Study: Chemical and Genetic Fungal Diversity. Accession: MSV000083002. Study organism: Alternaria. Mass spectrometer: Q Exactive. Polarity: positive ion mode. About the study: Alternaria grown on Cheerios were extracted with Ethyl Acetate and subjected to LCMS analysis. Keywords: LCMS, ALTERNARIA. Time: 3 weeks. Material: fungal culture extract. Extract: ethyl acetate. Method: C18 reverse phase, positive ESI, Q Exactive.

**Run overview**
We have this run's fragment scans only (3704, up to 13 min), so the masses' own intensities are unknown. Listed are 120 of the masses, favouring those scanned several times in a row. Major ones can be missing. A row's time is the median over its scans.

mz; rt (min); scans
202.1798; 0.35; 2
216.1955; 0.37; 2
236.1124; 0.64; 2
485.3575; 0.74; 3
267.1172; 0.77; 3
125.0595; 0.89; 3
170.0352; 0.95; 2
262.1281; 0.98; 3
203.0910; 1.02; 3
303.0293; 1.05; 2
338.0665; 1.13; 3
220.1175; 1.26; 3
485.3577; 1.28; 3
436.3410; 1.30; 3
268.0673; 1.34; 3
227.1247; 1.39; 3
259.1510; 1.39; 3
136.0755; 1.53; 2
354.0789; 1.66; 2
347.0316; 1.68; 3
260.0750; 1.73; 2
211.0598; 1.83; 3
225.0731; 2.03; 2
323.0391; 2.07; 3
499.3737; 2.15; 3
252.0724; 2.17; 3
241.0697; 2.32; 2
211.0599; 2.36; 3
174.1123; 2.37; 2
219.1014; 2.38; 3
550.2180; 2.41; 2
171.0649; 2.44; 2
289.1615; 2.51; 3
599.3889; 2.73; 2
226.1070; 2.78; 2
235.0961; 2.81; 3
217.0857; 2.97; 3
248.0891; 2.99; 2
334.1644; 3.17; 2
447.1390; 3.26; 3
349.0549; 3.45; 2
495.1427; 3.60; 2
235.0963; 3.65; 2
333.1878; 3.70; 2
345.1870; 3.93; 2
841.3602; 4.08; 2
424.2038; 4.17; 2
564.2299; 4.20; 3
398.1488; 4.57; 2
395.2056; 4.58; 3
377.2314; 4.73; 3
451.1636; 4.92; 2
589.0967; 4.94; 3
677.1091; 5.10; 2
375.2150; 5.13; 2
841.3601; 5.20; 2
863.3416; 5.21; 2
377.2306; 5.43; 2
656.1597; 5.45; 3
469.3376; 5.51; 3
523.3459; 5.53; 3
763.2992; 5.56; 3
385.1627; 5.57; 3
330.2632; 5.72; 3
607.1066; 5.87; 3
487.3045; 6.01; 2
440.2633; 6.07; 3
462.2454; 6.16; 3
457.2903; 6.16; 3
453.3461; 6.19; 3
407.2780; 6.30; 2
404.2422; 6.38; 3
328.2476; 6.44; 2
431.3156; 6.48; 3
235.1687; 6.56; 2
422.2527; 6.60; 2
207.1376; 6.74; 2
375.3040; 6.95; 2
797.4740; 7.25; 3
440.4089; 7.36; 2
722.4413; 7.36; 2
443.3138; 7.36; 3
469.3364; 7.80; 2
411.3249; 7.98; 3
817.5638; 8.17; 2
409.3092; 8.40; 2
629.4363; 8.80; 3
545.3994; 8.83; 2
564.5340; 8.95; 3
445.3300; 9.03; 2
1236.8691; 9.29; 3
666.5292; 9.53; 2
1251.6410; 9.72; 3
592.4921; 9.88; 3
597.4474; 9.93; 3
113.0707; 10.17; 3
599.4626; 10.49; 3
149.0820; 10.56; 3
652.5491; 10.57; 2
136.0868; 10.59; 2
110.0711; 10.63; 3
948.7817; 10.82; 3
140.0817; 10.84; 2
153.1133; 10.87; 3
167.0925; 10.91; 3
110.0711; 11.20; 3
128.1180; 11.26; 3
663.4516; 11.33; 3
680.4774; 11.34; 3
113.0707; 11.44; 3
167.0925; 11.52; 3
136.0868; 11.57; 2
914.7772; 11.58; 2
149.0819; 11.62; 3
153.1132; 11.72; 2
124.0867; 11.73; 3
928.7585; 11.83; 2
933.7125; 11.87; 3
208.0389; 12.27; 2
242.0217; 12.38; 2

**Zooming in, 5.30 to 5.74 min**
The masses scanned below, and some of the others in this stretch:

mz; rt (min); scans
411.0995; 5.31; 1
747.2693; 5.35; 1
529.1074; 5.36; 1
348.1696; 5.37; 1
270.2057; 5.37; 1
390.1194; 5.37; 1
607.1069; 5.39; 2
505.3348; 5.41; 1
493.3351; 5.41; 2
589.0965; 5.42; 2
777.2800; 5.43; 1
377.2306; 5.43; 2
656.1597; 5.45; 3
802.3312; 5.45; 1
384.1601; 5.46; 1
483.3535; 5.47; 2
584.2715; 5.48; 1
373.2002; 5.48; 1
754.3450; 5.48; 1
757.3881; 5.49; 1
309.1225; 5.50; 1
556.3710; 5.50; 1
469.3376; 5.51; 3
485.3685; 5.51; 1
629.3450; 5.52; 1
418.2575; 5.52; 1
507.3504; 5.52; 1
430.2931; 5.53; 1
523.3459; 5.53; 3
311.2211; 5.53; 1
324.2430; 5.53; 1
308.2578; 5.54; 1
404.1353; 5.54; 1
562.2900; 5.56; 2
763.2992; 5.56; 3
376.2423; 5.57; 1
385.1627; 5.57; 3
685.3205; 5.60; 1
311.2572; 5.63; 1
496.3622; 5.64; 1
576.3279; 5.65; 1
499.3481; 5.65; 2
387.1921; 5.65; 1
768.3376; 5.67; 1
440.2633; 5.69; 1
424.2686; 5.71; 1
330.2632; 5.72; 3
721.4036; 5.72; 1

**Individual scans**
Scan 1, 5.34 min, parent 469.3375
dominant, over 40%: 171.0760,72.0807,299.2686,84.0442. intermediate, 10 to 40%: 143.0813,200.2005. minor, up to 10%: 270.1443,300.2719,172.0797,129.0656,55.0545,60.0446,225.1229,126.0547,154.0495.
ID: Ion formula probably C24H45N4O5+. Confidence 0.73. Likely class: Carboxylic acids and derivatives.
Peak assignments:
  299.2686: C17H35N2O2+ loss of C7H10N2O3
  270.1443: C12H20N3O4+ loss of C12H25NO
  200.2005: C12H26NO+
  171.0760: C7H11N2O3+
  143.0813: C6H11N2O2+
  129.0656: C5H9N2O2+
  84.0442: C4H6NO+
  72.0807: C4H10N+
Chance of each structure for C24H44N4O5 [M+H]+:
  0.12 CCCCCCCCCCCC(=O)NC(=O)C(NC(=O)C(CCC(N)=O)NC(C)=O)C(C)C (in silico)
  0.88 something else

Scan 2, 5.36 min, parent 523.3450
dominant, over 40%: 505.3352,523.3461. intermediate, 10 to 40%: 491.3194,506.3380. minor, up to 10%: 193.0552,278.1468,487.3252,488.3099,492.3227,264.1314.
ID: Ion C25H48N4NaO6+, likely [M+Na]+ of C25H48N4O6; structure open. Confidence 0.98. Likely class: Carboxylic acids and derivatives.
Peak assignments:
  523.3461: precursor
  505.3352: C25H46N4NaO5+ loss of H2O
  491.3194: C24H44N4NaO5+ loss of CH4O
  278.1468: C12H21N3NaO3+

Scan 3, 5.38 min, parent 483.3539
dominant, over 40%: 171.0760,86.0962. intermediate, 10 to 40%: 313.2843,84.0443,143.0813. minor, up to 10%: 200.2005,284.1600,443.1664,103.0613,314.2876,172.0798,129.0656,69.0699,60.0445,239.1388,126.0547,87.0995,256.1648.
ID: Ion formula probably C25H47N4O5+. Confidence 0.70.
Peak assignments:
  313.2843: C18H37N2O2+ loss of C7H10N2O3
  284.1600: C13H22N3O4+ loss of C12H25NO
  200.2005: C12H26NO+
  171.0760: C7H11N2O3+
  143.0813: C6H11N2O2+
  86.0962: C5H12N+
  84.0443: C4H6NO+

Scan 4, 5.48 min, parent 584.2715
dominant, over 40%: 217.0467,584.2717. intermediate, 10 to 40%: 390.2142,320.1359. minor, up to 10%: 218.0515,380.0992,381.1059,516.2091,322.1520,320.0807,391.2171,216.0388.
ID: Ion C32H39N3NaO6+, likely [M+Na]+ of C32H39N3O6; structure open. This ion alone may not settle the call. Confidence 0.77.
Peak assignments:
  584.2717: precursor
  390.2142: C22H29N3NaO2+ loss of C10H10O4
  320.1359: C17H19N3NaO2+
  217.0467: C10H10NaO4+

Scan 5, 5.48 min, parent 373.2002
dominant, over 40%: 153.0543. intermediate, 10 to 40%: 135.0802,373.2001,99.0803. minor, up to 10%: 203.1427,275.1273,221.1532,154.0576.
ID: Composition C22H29O5+; not identified further. Confidence 1.00.
Peak assignments:
  373.2001: precursor
  275.1273: C16H19O4+ loss of C6H10O
  221.1532: C14H21O2+ loss of C8H8O3
  203.1427: C14H19O+ loss of C8H10O4
  153.0543: C8H9O3+
  135.0802: C9H11O+
  99.0803: C6H11O+

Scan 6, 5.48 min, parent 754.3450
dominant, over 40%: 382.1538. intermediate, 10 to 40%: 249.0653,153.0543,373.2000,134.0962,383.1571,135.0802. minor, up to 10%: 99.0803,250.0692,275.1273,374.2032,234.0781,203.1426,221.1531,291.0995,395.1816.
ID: Small ions: 153.0543 C8H9O3+, 135.0802 C9H11O+, 134.0962 C9H12N+, 99.0803 C6H11O+.

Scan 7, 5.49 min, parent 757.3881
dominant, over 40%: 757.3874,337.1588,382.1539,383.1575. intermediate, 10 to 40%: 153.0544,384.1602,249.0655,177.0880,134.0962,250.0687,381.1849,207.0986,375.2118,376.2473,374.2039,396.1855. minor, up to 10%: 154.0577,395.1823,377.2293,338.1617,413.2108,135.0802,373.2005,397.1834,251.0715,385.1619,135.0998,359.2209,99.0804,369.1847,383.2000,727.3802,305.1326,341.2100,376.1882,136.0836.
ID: Small ions: 153.0544 C8H9O3+, 135.0802 C9H11O+, 134.0962 C9H12N+, 99.0804 C6H11O+.

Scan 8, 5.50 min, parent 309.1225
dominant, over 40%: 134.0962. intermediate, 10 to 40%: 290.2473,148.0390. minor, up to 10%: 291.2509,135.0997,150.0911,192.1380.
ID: Ion C18H17N2O3+, likely [M+H]+ of C18H16N2O3; structure open. Confidence 0.79.
Peak assignments:
  148.0390: C8H6NO2+ loss of C10H11NO
  134.0962: C9H12N+ loss of C9H5NO3

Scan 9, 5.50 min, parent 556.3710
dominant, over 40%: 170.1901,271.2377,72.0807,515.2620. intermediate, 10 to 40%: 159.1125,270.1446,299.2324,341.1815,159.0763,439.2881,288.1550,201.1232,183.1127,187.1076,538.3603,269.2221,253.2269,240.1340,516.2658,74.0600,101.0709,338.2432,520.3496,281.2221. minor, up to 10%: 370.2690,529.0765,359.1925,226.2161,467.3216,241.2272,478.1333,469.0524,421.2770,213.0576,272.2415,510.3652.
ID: Losses from the precursor: H2O to 538.3603, 2 H2O to 520.3496. Small ions: 170.1901 C11H24N+, 159.1125 C7H15N2O2+, 159.0763 C6H11N2O3+, 101.0709 C4H9N2O+, 74.0600 C3H8NO+, 72.0807 C4H10N+. Formula candidates: C27H50N5O7+, score 0.18; C30H51N3NaO5+, score 0.09.

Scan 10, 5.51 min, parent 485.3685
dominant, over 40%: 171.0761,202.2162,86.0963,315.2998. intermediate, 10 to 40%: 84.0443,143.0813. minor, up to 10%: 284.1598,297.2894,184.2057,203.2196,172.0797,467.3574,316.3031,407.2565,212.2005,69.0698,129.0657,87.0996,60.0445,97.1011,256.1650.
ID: Ion formula probably C25H49N4O5+. This ion alone may not settle the call. Confidence 0.77.
Peak assignments:
  467.3574: C25H47N4O4+ loss of H2O
  315.2998: C18H39N2O2+ loss of C7H10N2O3
  297.2894: C18H37N2O+ loss of C7H12N2O4
  284.1598: C13H22N3O4+
  212.2005: C13H26NO+
  202.2162: C12H28NO+
  184.2057: C12H26N+
  171.0761: C7H11N2O3+
  143.0813: C6H11N2O2+
  86.0963: C5H12N+
  84.0443: C4H6NO+

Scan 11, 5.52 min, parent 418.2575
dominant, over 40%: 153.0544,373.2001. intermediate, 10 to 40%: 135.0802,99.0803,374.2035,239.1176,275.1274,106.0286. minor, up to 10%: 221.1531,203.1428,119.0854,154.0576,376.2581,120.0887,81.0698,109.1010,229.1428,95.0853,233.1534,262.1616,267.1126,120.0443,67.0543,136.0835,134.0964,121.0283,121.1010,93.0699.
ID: Ion formula probably C24H36NO5+. This ion alone may not settle the call. Confidence 0.80.
Peak assignments:
  373.2001: C22H29O5+ loss of C2H7N
  275.1274: C16H19O4+ loss of C8H17NO
  221.1531: C14H21O2+ loss of C10H15NO3
  203.1428: C14H19O+
  153.0544: C8H9O3+
  135.0802: C9H11O+
  119.0854: C9H11+
  106.0286: C6H4NO+
  99.0803: C6H11O+
  81.0698: C6H9+

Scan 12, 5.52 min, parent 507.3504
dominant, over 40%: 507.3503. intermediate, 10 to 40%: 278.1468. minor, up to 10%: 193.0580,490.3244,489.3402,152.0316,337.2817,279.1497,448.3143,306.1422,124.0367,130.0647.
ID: Ion formula probably C25H48N4NaO5+. Confidence 0.79.
Peak assignments:
  507.3503: precursor
  490.3244: C25H45N3NaO5+ loss of NH3
  489.3402: C25H46N4NaO4+ loss of H2O
  448.3143: C23H43N3NaO4+ loss of C2H5NO
  337.2817: C18H38N2NaO2+ loss of C7H10N2O3
  306.1422: C13H21N3NaO4+
  278.1468: C12H21N3NaO3+
  193.0580: C7H10N2NaO3+
  152.0316: C5H7NNaO3+
  130.0647: C9H8N+
  124.0367: C4H7NNaO2+

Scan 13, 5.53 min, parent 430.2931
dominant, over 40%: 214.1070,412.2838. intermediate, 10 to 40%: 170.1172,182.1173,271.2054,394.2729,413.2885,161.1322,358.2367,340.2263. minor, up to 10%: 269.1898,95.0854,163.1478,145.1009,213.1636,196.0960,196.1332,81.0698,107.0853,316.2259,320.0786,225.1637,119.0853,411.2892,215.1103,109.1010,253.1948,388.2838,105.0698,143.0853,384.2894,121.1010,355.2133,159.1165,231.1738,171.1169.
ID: [M+H]+ of C26H39NO4; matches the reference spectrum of CCC(C)c1c(O)c(C(=O)C2C3C(C)CC(C)CC3C=CC2C2(C)OC2C)c(O)n1C.
Peak assignments:
  412.2838: C26H38NO3+ loss of H2O
  394.2729: C26H36NO2+ loss of 2 H2O
  388.2838: C24H38NO3+ loss of C2H2O
  384.2894: C25H38NO2+ loss of CH2O2
  358.2367: C22H32NO3+ (piece *C1C=CC2CC(C)CC(C)C2C1C(=O)c1c(O)c(C(C)CC)n(C)c1O)
  340.2263: C22H30NO2+ loss of C4H10O2
  316.2259: C20H30NO2+ loss of C6H10O2
  231.1738: C16H23O+ loss of C10H17NO3
  225.1637: C17H21+
  214.1070: C10H16NO4+
  213.1636: C16H21+
  196.1332: C11H18NO2+
  196.0960: C10H14NO3+ (piece *C(=O)c1c(O)c(C(C)CC)n(C)c1O)
  182.1173: C10H16NO2+
  171.1169: C13H15+
  170.1172: C9H16NO2+ (piece *c1c(O)c(C(C)CC)n(C)c1O)
  163.1478: C12H19+
  161.1322: C12H17+
  159.1165: C12H15+
  145.1009: C11H13+
  143.0853: C11H11+
  121.1010: C9H13+
  119.0853: C9H11+
  109.1010: C8H13+
  107.0853: C8H11+
  105.0698: C8H9+
  95.0854: C7H11+
  81.0698: C6H9+

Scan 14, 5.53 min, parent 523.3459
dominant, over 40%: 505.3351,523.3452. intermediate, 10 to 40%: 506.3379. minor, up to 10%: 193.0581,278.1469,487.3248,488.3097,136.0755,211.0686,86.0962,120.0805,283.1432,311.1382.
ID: Ion C25H48N4NaO6+, likely [M+Na]+ of C25H48N4O6; structure open. Confidence 0.97. Likely class: Carboxylic acids and derivatives.
Peak assignments:
  523.3452: precursor
  505.3351: C25H46N4NaO5+ loss of H2O
  278.1469: C12H21N3NaO3+
  193.0581: C7H10N2NaO3+
  136.0755: C8H10NO+

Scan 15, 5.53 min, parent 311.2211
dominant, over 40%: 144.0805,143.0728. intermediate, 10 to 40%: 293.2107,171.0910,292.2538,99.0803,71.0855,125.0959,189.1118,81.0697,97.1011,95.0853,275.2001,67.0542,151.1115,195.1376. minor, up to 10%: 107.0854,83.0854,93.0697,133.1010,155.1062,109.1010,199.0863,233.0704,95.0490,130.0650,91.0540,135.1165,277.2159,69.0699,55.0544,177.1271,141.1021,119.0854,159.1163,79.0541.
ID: Ion formula probably C18H31O4+.

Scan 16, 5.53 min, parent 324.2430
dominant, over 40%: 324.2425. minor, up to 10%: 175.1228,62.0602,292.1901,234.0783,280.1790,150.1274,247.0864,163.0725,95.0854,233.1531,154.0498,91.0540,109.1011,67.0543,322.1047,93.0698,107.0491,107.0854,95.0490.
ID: [M+H]+ of C21H29N3; best candidate, uncertain: 4-[4-(diethylamino)benzenecarboximidoyl]-N,N-diethylaniline, CCN(CC)c1ccc(C(=N)c2ccc(N(CC)CC)cc2)cc1.

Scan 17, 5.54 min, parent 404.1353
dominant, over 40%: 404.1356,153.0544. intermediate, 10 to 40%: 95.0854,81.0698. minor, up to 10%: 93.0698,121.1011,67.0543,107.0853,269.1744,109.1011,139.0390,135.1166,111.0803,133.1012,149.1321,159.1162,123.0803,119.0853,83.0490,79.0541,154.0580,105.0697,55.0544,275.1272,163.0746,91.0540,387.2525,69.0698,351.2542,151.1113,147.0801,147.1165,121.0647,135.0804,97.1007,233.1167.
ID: [M+Na]+ of C24H19N3O2; best candidate, uncertain: Benzomalvin-A, CN1C(=O)c2ccccc2-n2c(nc3ccccc3c2=O)C1Cc1ccccc1. This ion alone may not settle the call. Confidence 0.55.
Peak assignments:
  404.1356: precursor
  163.0746: C10H11O2+
  153.0544: C9H8NNa+•
  147.0801: C10H11O+
  135.0804: C9H11O+
  133.1012: C10H13+
  123.0803: C8H11O+
  121.0647: C8H9O+
  119.0853: C9H11+
  111.0803: C7H11O+
  107.0853: C8H11+
  105.0697: C8H9+
  95.0854: C7H11+
  93.0698: C7H9+
  91.0540: C7H7+
  83.0490: C5H7O+
  81.0698: C6H9+
  79.0541: C6H7+
  69.0698: C5H9+
  67.0543: C5H7+
  55.0544: C4H7+

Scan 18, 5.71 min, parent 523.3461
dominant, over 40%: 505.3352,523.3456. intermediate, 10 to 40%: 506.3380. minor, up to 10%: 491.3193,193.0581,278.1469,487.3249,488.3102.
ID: Ion C25H48N4NaO6+, likely [M+Na]+ of C25H48N4O6; structure open. Confidence 0.99. Likely class: Carboxylic acids and derivatives.
Peak assignments:
  523.3456: precursor
  505.3352: C25H46N4NaO5+ loss of H2O
  491.3193: C24H44N4NaO5+ loss of CH4O
  278.1469: C12H21N3NaO3+
  193.0581: C7H10N2NaO3+

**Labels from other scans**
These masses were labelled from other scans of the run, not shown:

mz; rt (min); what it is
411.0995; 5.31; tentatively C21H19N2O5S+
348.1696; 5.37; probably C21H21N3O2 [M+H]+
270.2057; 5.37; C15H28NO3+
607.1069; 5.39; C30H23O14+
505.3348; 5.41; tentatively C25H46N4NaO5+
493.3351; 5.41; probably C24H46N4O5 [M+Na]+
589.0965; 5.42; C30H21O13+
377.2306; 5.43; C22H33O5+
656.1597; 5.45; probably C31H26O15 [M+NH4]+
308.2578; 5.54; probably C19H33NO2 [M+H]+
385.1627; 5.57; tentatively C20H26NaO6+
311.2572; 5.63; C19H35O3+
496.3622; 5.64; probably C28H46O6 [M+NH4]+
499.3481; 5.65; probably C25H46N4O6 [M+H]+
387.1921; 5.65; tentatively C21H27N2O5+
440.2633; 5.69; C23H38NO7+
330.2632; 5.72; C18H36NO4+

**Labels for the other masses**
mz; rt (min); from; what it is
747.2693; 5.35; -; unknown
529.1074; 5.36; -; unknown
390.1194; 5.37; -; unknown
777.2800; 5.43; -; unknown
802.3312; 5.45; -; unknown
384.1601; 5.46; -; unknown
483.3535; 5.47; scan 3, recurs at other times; tentatively C25H47N4O5+ (perhaps background, or a peak's tail)
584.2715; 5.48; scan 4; probably C32H39N3O6 [M+Na]+
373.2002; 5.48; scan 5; C22H29O5+
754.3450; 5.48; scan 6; unknown
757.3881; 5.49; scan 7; unknown
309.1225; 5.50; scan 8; probably C18H16N2O3 [M+H]+
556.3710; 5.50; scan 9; unknown
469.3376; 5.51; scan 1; tentatively C24H45N4O5+
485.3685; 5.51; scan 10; tentatively C25H49N4O5+
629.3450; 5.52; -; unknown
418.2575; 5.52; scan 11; tentatively C24H36NO5+
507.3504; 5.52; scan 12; tentatively C25H48N4NaO5+
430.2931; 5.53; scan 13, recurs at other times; putatively CCC(C)c1c(O)c(C(=O)C2C3C(C)CC(C)CC3C=CC2C2(C)OC2C)c(O)n1C, C26H39NO4 [M+H]+ (perhaps background, or a peak's tail)
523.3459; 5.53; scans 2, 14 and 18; probably C25H48N4O6 [M+Na]+
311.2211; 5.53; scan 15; tentatively C18H31O4+
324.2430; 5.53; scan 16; tentatively 4-[4-(diethylamino)benzenecarboximidoyl]-N,N-diethylaniline, C21H29N3 [M+H]+, usually a lab contaminant
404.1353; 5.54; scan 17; tentatively Benzomalvin-A, C24H19N3O2 [M+Na]+
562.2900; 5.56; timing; probably [M+H]+ of the molecule that gives 584.2715 (C32H39N3O6)
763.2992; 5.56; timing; probably [2M+H]+ of the molecule that gives 404.1353 (tentatively Benzomalvin-A)
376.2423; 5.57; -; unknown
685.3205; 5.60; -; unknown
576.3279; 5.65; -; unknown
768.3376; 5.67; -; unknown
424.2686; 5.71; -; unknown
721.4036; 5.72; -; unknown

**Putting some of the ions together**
- At 5.48 min, 2 masses probably come from one molecule, C32H39N3O6: 584.2715 [M+Na]+ and 562.2900 [M+H]+.
- At 5.54 min, 2 masses probably come from one molecule, tentatively Benzomalvin-A (C24H19N3O2): 404.1353 [M+Na]+ and 763.2992 [2M+H]+.